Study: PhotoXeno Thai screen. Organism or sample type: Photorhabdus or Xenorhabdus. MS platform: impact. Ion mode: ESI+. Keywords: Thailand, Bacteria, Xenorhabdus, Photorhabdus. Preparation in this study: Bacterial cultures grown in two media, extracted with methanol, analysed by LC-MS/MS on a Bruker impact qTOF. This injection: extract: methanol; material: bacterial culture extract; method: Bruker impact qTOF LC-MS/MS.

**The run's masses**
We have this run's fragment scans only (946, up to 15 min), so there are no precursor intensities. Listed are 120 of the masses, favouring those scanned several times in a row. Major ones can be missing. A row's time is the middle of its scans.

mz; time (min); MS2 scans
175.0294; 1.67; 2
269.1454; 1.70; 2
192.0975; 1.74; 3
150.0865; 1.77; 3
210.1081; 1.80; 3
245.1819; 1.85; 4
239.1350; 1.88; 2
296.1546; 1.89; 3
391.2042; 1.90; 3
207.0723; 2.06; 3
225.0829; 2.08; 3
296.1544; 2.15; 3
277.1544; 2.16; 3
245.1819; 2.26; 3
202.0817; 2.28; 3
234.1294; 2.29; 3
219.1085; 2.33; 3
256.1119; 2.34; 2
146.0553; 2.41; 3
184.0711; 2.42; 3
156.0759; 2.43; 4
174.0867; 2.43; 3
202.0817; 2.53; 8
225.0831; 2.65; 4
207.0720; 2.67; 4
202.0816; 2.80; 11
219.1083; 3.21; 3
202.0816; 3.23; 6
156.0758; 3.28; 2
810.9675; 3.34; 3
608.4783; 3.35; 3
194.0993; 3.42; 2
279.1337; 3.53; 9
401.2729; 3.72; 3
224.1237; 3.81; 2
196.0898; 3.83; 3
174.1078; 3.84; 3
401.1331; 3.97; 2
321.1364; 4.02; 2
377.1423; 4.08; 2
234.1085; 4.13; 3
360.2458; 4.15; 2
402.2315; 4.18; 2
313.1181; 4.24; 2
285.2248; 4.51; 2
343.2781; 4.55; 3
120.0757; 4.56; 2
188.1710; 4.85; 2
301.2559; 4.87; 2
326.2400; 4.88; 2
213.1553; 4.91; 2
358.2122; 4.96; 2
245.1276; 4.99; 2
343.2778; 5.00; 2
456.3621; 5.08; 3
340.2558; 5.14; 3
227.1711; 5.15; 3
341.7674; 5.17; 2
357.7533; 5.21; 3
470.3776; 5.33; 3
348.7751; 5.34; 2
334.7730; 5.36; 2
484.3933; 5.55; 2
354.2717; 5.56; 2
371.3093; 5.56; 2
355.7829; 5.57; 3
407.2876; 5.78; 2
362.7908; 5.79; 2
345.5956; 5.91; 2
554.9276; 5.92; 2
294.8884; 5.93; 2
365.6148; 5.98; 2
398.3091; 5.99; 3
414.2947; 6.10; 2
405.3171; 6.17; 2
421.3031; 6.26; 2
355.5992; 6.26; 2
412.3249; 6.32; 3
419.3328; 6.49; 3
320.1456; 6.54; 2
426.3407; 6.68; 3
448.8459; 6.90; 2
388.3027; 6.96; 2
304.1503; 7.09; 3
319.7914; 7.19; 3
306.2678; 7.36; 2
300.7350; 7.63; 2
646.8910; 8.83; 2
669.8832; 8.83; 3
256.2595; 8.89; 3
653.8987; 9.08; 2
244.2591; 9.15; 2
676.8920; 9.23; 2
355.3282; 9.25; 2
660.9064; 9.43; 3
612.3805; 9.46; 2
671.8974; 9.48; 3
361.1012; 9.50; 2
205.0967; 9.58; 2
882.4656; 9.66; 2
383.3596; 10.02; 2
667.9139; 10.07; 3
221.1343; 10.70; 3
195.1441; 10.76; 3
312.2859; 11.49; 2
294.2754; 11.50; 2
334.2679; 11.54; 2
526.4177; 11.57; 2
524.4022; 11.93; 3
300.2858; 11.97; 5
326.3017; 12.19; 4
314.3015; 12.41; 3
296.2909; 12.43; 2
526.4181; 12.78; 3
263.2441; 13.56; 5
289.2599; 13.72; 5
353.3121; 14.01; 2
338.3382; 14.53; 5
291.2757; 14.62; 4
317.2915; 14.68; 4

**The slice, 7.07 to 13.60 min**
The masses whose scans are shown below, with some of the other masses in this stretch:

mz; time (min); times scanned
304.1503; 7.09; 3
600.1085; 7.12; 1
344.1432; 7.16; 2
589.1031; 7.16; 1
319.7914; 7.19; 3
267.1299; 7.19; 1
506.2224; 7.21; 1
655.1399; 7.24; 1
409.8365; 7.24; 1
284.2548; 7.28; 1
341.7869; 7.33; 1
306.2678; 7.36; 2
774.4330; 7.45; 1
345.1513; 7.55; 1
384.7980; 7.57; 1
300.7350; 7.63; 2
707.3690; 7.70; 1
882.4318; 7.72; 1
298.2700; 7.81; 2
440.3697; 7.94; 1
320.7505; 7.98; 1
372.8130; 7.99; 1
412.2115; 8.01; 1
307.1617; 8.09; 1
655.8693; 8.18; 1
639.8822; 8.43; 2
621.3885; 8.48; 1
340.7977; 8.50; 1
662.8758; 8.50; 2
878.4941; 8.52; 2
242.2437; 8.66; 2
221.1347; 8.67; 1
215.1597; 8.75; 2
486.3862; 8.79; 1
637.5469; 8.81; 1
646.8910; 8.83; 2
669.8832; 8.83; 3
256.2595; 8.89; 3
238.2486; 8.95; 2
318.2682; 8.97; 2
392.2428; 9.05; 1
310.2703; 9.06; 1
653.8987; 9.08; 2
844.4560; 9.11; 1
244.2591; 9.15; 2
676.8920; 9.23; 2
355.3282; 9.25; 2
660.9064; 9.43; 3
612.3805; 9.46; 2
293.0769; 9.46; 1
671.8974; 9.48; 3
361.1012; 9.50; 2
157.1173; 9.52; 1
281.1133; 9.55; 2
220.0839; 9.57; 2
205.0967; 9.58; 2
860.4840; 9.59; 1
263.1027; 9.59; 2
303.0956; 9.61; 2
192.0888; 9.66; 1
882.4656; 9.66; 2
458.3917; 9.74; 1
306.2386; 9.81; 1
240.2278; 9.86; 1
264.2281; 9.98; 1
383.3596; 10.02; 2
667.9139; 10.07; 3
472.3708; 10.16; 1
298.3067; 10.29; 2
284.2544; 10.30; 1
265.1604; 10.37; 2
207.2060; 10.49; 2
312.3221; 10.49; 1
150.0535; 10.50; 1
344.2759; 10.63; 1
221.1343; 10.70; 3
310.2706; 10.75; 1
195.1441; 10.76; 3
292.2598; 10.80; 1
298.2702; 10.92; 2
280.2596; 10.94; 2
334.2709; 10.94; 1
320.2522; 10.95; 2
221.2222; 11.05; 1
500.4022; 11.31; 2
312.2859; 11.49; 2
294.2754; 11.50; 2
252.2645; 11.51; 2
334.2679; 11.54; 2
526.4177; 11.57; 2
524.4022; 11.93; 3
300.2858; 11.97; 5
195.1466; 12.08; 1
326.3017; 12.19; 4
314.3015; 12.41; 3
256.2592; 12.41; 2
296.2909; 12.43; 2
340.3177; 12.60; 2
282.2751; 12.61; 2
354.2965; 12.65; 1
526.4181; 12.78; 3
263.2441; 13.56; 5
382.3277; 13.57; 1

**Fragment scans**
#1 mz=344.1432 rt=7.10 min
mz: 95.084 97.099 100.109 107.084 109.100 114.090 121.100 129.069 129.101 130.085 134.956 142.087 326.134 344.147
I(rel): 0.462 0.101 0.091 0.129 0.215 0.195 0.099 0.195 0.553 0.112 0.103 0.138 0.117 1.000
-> Mass differences fit H2O to 326.134. By mass alone: 97.099 C7H13+. Ranked ion formulas (unconfirmed): C14H22N3O7+, score 0.48. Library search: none.

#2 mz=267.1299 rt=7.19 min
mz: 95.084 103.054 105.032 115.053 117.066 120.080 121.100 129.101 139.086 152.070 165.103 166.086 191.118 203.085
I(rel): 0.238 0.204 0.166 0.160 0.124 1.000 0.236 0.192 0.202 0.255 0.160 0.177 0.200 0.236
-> Ranked ion formulas (unconfirmed): C13H19N2O4+, score 0.11. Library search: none.

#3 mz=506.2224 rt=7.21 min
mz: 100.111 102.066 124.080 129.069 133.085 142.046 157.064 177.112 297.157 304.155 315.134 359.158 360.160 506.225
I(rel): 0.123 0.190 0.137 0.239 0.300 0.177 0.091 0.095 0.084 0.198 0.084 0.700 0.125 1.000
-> Best ion formula, uncertain: C26H33N3NaO6+. This ion alone may not settle the call. (p = 0.73).
Annotated peaks: 506.225 C26H33N3NaO6+ precursor | 157.064 C11H9O+ | 129.069 C10H9+ | 102.066 C3H8N3O+ | 100.111 C6H14N+

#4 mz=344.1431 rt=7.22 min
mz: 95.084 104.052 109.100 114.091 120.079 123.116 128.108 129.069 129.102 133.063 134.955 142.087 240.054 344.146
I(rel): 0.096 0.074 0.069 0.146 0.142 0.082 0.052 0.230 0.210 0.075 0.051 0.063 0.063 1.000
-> Ranked ion formulas (unconfirmed): C14H22N3O7+, score 0.10. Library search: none.

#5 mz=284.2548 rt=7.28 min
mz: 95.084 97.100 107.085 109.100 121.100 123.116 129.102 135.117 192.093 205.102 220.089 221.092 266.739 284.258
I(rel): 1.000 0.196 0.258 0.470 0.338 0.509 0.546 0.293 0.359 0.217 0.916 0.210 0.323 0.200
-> By mass alone: 97.100 C7H13+. No confident formula. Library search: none.

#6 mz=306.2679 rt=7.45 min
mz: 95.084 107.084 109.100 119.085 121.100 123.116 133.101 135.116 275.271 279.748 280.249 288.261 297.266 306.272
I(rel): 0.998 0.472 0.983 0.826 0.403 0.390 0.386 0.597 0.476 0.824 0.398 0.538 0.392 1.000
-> No confident formula. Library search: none.

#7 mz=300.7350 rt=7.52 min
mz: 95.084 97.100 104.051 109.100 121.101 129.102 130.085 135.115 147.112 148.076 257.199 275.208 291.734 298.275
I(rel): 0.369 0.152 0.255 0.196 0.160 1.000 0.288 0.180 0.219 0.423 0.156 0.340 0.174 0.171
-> By mass alone: 97.100 C7H13+. No confident formula. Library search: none.

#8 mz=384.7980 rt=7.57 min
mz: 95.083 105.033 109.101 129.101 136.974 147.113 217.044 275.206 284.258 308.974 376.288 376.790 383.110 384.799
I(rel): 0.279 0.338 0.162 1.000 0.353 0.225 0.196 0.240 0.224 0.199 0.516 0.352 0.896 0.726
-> No confident formula. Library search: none.

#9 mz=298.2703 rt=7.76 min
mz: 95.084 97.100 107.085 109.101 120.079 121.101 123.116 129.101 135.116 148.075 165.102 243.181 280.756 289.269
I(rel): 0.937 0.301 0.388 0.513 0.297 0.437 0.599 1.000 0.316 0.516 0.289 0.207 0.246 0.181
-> Best ion formula, uncertain: C18H36NO2+. This scan alone may not settle the call. (p = 0.83).
Annotated peaks: 135.116 C10H15+ | 123.116 C9H15+ | 121.101 C9H13+ | 120.079 C8H10N+ | 109.101 C8H13+ | 107.085 C8H11+ | 97.100 C7H13+ | 95.084 C7H11+

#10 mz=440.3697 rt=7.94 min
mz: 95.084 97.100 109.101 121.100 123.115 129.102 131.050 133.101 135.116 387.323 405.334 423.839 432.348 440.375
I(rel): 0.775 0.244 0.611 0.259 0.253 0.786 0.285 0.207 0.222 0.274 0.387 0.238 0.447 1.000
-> Mass differences fit H2O + NH3 to 405.334. By mass alone: 97.100 C7H13+. No confident formula. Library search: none.

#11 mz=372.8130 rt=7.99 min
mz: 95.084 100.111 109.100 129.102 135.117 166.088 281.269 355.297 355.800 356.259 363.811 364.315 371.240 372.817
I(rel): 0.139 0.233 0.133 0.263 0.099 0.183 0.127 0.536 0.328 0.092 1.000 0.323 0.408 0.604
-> By mass alone: 135.117 C10H15+, 100.111 C6H14N+. No confident formula. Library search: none.

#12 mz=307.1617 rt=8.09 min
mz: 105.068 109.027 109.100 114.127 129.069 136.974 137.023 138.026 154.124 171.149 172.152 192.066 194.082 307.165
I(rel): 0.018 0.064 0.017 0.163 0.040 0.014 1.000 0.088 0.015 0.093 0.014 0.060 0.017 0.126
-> By mass alone: 114.127 C7H16N+. Ranked ion formulas (unconfirmed): C16H23N2O4+, score 0.19. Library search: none.

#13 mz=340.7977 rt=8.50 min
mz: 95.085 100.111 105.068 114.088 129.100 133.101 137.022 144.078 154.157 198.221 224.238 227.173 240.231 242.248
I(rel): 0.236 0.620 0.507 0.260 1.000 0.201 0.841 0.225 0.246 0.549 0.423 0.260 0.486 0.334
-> By mass alone: 100.111 C6H14N+. No confident formula. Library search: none.

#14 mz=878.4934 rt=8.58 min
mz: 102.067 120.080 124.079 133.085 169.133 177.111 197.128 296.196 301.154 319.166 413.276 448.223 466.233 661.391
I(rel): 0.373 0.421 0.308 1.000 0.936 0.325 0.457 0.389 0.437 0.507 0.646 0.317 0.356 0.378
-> Likely formula C46H67N7O10 ([M+H]+, ion C46H68N7O10+). (p = 0.86).
Annotated peaks: 197.128 C10H17N2O2+ | 169.133 C9H17N2O+ | 120.080 C8H10N+

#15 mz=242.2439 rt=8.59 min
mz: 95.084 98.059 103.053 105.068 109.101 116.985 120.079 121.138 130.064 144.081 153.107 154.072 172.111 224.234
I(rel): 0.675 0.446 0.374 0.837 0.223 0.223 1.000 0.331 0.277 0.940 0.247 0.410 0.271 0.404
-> Best ion formula, uncertain: C15H32NO+. This scan alone may not settle the call. Much of the strong signal is not assigned to this ion.

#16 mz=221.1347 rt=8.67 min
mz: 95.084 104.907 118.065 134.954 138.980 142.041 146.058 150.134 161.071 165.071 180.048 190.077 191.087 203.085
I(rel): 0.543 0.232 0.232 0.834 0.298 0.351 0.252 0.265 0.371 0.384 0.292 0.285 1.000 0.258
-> No confident formula. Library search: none.

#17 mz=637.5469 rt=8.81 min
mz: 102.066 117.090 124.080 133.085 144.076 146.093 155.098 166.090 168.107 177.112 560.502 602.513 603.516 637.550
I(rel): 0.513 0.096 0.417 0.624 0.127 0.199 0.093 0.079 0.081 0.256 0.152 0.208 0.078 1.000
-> Best ion formula, uncertain: C38H73N2O5+. (p = 0.55).
Annotated peaks: 637.550 C38H73N2O5+ precursor | 602.513 C38H68NO4+ (H2O + NH3 lost) | 560.502 C36H66NO3+ (C2H7NO2 lost) | 117.090 C6H13O2+

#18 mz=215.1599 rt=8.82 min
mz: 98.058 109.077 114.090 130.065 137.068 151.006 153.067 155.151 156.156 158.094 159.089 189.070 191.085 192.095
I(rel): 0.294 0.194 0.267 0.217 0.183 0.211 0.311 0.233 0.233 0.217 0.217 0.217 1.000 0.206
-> No confident formula. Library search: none.

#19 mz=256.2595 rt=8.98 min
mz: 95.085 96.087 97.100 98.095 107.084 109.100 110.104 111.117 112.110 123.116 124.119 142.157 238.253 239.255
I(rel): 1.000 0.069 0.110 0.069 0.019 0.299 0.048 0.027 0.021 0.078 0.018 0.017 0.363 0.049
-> Best ion formula, uncertain: C16H34NO+. This ion alone may not settle the call. (p = 0.68).
Annotated peaks: 238.253 C16H32N+ (H2O lost) | 123.116 C9H15+ | 109.100 C8H13+ | 98.095 C6H12N+ | 97.100 C7H13+ | 95.085 C7H11+

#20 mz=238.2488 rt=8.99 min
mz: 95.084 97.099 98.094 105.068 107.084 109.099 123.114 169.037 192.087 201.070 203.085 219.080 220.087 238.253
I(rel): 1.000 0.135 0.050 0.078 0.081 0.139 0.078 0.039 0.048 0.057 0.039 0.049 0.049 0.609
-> Best ion formula, uncertain: C16H32N+. This scan alone may not settle the call. (p = 0.75).
Annotated peaks: 238.253 C16H32N+ precursor | 123.114 C9H15+ | 109.099 C8H13+ | 107.084 C8H11+ | 98.094 C6H12N+ | 97.099 C7H13+ | 95.084 C7H11+

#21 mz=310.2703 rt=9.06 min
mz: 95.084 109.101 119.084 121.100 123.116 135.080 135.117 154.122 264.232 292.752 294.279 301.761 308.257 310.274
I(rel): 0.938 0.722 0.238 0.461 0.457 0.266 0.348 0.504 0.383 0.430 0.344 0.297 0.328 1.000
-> Best ion formula, uncertain: C19H36NO2+. (p = 0.87).
Annotated peaks: 310.274 C19H36NO2+ precursor | 264.232 C17H30NO+ (C2H6O lost) | 154.122 C9H16NO+ | 135.117 C10H15+ | 135.080 C9H11O+ | 123.116 C9H15+ | 121.100 C9H13+ | 119.084 C9H11+ | 109.101 C8H13+ | 95.084 C7H11+

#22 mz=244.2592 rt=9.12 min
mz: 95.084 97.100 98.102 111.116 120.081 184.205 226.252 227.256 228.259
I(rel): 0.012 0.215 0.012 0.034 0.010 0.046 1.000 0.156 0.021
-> Best ion formula, uncertain: C15H34NO+. This scan alone may not settle the call. (p = 0.76).
Annotated peaks: 226.252 C15H32N+ (H2O lost) | 184.205 C12H26N+ (C3H8O lost) | 97.100 C7H13+

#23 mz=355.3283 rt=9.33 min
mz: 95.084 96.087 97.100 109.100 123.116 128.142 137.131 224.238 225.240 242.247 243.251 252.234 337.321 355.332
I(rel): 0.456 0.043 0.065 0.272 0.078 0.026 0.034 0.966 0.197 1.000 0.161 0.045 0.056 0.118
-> Ranked ion formulas (unconfirmed): C21H43N2O2+, score 0.84. If right, neutral C21H42N2O2, [M+H]+. Assuming C21H43N2O2+: assigned ions: 337.321 C21H41N2O+, 252.234 C16H30NO+, 242.247 C15H32NO+, 224.238 C15H30N+, 123.116 C9H15+, 109.100 C8H13+, 97.100 C7H13+, 95.084 C7H11+. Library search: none.

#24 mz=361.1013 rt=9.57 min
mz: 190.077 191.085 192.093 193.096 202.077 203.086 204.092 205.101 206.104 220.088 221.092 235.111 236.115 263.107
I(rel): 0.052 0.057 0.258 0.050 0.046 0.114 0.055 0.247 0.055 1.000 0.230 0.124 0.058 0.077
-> Reads as calcium adduct ion (CaC13H23NO8+). (p = 0.54)

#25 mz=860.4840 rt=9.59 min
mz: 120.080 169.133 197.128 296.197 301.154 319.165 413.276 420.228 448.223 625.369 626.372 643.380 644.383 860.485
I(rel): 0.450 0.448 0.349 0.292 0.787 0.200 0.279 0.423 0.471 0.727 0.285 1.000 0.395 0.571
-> xentrivalpeptide A, C46H65N7O9, [M+H]+, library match (level 2). SMILES CC(C)C(NC(=O)Cc1ccccc1)C(=O)NC1C(=O)NC(Cc2ccccc2)C(=O)N2CCCC2C(=O)NC(C(C)C)C(=O)NC(C(C)C)C(=O)NC(C(C)C)C(=O)OC1C No standard was run, so an isomer is possible. Compound class: Peptidomimetics.
Annotated peaks: 860.485 C46H66N7O9+ precursor | 197.128 C10H17N2O2+ | 169.133 C9H17N2O+ | 120.080 C8H10N+ phenylalanine immonium

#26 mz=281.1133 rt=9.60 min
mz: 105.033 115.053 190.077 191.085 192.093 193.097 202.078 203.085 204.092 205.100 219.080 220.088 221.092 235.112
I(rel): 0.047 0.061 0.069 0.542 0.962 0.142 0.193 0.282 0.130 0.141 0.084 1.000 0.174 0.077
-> Likely xenofuranone, COC1=C(c2ccccc2)C(Cc2ccccc2)OC1=O (C18H16O3, [M+H]+). (p = 0.75). Likely class: Dihydrofurans. This scan alone may not settle the call.
Annotated peaks: 235.112 C17H15O+ (CH2O2 lost) | 219.080 C16H11O+ (C2H6O2 lost) | 205.100 C16H13+ (C2H4O3 lost) | 203.085 C16H11+ (C2H6O3 lost) | 191.085 C15H11+ (C3H6O3 lost) | 115.053 C9H7+ | 105.033 C7H5O+
Chance of each structure for C18H16O3 [M+H]+: xenofuranone, COC1=C(c2ccccc2)C(Cc2ccccc2)OC1=O, p=0.75 | 2-methoxy-5,5-diphenylpenta-2,4-dienoic acid, COC(=CC=C(c1ccccc1)c1ccccc1)C(=O)O, p=0.03 | something else, p=0.22

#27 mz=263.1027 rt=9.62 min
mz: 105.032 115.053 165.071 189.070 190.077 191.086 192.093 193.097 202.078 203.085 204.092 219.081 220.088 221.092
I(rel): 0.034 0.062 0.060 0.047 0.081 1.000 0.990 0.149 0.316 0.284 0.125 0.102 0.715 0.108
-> Comes out with scan 26, and together they fit one molecule, C18H16O3, as [M+H]+ there and [M+H-H2O]+ here. Without that clue: Ranked ion formulas (unconfirmed): C18H15O2+, score 0.30; C16H16NaO2+, score 0.08. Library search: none.

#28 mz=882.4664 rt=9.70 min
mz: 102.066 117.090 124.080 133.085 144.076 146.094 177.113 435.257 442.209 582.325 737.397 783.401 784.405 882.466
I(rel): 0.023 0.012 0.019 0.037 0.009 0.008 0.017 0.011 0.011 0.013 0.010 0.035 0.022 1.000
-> Elutes with scan 25, and together they fit one molecule, C46H65N7O9, as [M+H]+ there and [M+Na]+ here. Tentatively xentrivalpeptide A, CC(C)C(NC(=O)Cc1ccccc1)C(=O)NC1C(=O)NC(Cc2ccccc2)C(=O)N2CCCC2C(=O)NC(C(C)C)C(=O)NC(C(C)C)C(=O)NC(C(C)C)C(=O)OC1C or a related isomer (C46H65N7O9, [M+Na]+). This ion alone may not settle the call. (p = 0.53).
Annotated peaks: 882.466 C46H65N7NaO9+ precursor | 117.090 C6H13O2+ | 102.066 C3H8N3O+

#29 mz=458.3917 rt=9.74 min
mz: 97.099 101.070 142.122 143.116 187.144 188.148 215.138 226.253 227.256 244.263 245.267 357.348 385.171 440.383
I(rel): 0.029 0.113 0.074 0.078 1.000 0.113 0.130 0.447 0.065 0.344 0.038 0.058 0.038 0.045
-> By mass alone: 101.070 C4H9N2O+. Ranked ion formulas (unconfirmed): C25H52N3O4+, score 0.13. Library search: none.

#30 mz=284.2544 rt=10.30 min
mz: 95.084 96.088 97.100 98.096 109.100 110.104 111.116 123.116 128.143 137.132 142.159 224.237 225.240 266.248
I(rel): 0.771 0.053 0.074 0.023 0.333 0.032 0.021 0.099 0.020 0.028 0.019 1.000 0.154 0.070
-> Best ion formula, uncertain: C17H34NO2+. This scan alone may not settle the call. (p = 0.64).
Annotated peaks: 266.248 C17H32NO+ (H2O lost) | 224.237 C15H30N+ (C2H4O2 lost) | 123.116 C9H15+ | 109.100 C8H13+ | 97.100 C7H13+ | 95.084 C7H11+

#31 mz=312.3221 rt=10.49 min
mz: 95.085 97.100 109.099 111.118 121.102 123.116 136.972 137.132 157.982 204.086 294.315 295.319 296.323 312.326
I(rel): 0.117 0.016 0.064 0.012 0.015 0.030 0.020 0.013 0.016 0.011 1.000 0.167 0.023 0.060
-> Likely formula C20H41NO ([M+H]+, ion C20H42NO+). (p = 0.87).
Annotated peaks: 294.315 C20H40N+ (H2O lost) | 109.099 C8H13+ | 95.085 C7H11+

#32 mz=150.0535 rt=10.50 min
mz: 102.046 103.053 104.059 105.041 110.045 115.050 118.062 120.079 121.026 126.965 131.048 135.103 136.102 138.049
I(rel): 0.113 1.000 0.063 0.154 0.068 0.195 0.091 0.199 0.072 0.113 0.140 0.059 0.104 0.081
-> Best ion formula, uncertain: C8H8NO2+.

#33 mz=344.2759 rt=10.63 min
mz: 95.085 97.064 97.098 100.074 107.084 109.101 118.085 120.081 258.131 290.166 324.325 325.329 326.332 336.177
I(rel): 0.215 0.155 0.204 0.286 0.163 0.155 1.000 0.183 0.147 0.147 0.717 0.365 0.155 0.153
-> Best ion formula, uncertain: C19H38NO4+. Much of the strong signal is not assigned to this ion.

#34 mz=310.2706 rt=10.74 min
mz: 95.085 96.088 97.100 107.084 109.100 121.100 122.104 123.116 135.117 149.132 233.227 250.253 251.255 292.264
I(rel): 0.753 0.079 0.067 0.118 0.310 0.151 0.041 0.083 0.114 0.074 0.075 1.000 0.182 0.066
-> Best ion formula, uncertain: C19H36NO2+. (p = 0.73).
Annotated peaks: 292.264 C19H34NO+ (H2O lost) | 250.253 C17H32N+ (C2H4O2 lost) | 233.227 C17H29+ (C2H7NO2 lost) | 149.132 C11H17+ | 135.117 C10H15+ | 123.116 C9H15+ | 121.100 C9H13+ | 109.100 C8H13+ | 107.084 C8H11+ | 97.100 C7H13+ | 95.085 C7H11+

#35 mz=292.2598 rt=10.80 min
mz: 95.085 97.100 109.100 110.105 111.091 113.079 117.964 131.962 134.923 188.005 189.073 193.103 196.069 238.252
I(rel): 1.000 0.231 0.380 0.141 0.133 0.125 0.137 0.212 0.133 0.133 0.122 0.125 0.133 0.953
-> Best ion formula, uncertain: C19H34NO+. This ion alone may not settle the call. (p = 0.62).
Annotated peaks: 238.252 C16H32N+ (C3H2O lost) | 109.100 C8H13+ | 97.100 C7H13+ | 95.085 C7H11+

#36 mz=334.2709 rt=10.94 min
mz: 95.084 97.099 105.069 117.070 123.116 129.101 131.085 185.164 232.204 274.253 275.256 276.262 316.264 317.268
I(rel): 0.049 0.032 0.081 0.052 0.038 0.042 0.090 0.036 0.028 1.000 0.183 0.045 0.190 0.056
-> Likely formula C21H35NO2 ([M+H]+, ion C21H36NO2+). (p = 0.95). Likely class: Benzene and substituted derivatives.
Annotated peaks: 316.264 C21H34NO+ (H2O lost) | 274.253 C19H32N+ (C2H4O2 lost) | 131.085 C10H11+ | 117.070 C9H9+ | 105.069 C8H9+ | 95.084 C7H11+

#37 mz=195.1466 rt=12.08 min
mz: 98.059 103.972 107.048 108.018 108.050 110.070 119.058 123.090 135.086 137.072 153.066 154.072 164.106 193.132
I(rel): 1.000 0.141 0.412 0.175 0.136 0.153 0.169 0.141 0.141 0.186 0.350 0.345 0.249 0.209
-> Mass differences fit CH5N to 164.106. No confident formula. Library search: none.

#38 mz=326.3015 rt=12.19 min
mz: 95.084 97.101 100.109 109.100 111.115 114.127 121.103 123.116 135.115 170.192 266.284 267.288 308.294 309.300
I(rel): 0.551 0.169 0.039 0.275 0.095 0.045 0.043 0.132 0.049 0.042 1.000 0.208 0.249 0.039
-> Best ion formula, uncertain: C20H40NO2+. (p = 0.79).
Annotated peaks: 308.294 C20H38NO+ (H2O lost) | 266.284 C18H36N+ (C2H4O2 lost) | 135.115 C10H15+ | 123.116 C9H15+ | 114.127 C7H16N+ | 111.115 C8H15+ | 109.100 C8H13+ | 97.101 C7H13+ | 95.084 C7H11+

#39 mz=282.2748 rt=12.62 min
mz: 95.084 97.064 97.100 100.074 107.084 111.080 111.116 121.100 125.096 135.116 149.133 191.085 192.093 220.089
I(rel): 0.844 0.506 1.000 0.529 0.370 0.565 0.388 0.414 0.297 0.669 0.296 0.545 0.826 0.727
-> Composition C18H36NO+; not identified further. (p = 0.93).
Annotated peaks: 149.133 C11H17+ | 135.116 C10H15+ | 125.096 C8H13O+ | 121.100 C9H13+ | 111.116 C8H15+ | 111.080 C7H11O+ | 107.084 C8H11+ | 100.074 C5H10NO+ | 97.100 C7H13+ | 97.064 C6H9O+ | 95.084 C7H11+

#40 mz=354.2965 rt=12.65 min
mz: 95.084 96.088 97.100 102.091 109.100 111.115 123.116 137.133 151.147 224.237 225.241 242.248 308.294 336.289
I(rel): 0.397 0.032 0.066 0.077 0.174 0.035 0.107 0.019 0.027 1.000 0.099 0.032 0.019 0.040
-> Composition C21H40NO3+; not identified further. (p = 0.99).
Annotated peaks: 336.289 C21H38NO2+ (H2O lost) | 224.237 C15H30N+ | 123.116 C9H15+ | 109.100 C8H13+ | 102.091 C5H12NO+ | 97.100 C7H13+ | 95.084 C7H11+

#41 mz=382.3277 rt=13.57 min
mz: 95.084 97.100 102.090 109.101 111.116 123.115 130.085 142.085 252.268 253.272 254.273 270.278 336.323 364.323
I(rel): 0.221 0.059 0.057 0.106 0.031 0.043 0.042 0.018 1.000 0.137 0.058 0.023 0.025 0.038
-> Composition C23H44NO3+; not identified further. (p = 0.97).
Annotated peaks: 252.268 C17H34N+ | 130.085 C6H12NO2+ | 123.115 C9H15+ | 109.101 C8H13+ | 102.090 C5H12NO+ | 97.100 C7H13+ | 95.084 C7H11+

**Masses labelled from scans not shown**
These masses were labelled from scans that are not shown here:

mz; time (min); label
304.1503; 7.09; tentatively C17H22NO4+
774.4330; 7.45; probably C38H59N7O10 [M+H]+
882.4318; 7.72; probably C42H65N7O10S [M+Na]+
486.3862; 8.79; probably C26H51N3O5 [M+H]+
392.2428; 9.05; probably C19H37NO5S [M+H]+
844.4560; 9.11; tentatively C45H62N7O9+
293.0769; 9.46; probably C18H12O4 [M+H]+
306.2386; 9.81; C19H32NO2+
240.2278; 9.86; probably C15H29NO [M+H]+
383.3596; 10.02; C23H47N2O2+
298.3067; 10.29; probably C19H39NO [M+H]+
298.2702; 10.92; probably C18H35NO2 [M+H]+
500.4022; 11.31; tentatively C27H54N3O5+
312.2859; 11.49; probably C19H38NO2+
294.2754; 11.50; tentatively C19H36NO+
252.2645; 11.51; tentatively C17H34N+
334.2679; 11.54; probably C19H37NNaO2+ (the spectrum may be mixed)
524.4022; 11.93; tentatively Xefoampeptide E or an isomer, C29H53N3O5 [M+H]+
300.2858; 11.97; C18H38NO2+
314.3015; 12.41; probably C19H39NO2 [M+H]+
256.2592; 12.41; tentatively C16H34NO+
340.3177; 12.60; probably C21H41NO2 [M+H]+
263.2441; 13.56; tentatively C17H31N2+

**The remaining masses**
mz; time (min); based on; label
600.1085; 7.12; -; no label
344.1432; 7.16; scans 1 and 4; no label
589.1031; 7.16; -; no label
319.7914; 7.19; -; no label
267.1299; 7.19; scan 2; no label
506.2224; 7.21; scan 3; tentatively C26H33N3NaO6+
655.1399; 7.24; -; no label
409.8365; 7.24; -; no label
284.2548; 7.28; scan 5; no label
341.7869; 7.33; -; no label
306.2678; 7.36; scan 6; no label
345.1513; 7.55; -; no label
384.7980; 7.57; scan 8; no label
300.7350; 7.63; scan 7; no label
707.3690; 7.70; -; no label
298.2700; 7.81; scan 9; tentatively C18H36NO2+
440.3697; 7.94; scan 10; no label
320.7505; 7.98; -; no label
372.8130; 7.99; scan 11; no label
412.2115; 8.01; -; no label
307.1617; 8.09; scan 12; no label
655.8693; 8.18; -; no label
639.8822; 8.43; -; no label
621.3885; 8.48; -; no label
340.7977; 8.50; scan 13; no label
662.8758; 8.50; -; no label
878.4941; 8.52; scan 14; probably C46H67N7O10 [M+H]+
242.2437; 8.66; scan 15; tentatively C15H32NO+ (the spectrum may be mixed)
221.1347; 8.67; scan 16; no label
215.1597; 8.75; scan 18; no label
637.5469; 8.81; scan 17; tentatively C38H73N2O5+
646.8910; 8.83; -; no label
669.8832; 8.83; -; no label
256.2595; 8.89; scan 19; tentatively C16H34NO+
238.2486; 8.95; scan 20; tentatively C16H32N+
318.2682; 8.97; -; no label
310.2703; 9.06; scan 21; tentatively C19H36NO2+
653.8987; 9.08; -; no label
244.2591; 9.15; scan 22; tentatively C15H34NO+
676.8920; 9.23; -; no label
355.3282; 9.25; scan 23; no label
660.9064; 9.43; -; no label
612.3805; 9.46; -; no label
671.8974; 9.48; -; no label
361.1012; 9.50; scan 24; probably a calcium adduct ion
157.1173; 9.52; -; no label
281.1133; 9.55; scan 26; likely xenofuranone, C18H16O3 [M+H]+
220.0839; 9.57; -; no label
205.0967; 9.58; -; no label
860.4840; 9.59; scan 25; putatively xentrivalpeptide A, C46H65N7O9 [M+H]+
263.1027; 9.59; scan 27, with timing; probably [M+H-H2O]+ of the molecule that gives 281.1133 (likely xenofuranone)
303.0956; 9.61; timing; probably [M+Na]+ of the molecule that gives 281.1133 (likely xenofuranone)
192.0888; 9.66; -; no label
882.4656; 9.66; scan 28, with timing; probably [M+Na]+ of the molecule that gives 860.4840 (putatively xentrivalpeptide A)
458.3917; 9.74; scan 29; no label
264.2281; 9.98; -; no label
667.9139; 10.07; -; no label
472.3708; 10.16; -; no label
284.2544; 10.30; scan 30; tentatively C17H34NO2+
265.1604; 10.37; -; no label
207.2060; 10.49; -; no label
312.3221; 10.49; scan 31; probably C20H41NO [M+H]+
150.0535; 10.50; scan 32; tentatively C8H8NO2+
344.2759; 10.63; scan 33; tentatively C19H38NO4+ (the spectrum may be mixed)
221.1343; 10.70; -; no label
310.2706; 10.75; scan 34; tentatively C19H36NO2+
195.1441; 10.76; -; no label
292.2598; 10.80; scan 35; tentatively C19H34NO+
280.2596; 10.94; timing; probably [M+H-H2O]+ of the molecule that gives 298.2702 (C18H35NO2)
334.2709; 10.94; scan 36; probably C21H35NO2 [M+H]+
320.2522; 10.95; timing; probably [M+Na]+ of the molecule that gives 298.2702 (C18H35NO2)
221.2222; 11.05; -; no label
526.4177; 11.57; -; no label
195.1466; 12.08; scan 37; no label
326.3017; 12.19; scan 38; tentatively C20H40NO2+
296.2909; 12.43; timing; probably [M+H-H2O]+ of the molecule that gives 314.3015 (C19H39NO2)
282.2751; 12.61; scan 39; C18H36NO+
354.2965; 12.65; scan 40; C21H40NO3+
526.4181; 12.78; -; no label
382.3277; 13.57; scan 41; C23H44NO3+

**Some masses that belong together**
- At 9.55 min, 3 masses probably come from one molecule, likely xenofuranone (C18H16O3): 281.1133 [M+H]+, 303.0956 [M+Na]+ and 263.1027 [M+H-H2O]+.
- At 9.59 min, 2 masses probably come from one molecule, putatively xentrivalpeptide A (C46H65N7O9): 860.4840 [M+H]+ and 882.4656 [M+Na]+.
- At 10.92 min, 3 masses probably come from one molecule, C18H35NO2: 298.2702 [M+H]+, 320.2522 [M+Na]+ and 280.2596 [M+H-H2O]+.
- At 12.41 min, 2 masses probably come from one molecule, C19H39NO2: 314.3015 [M+H]+ and 296.2909 [M+H-H2O]+.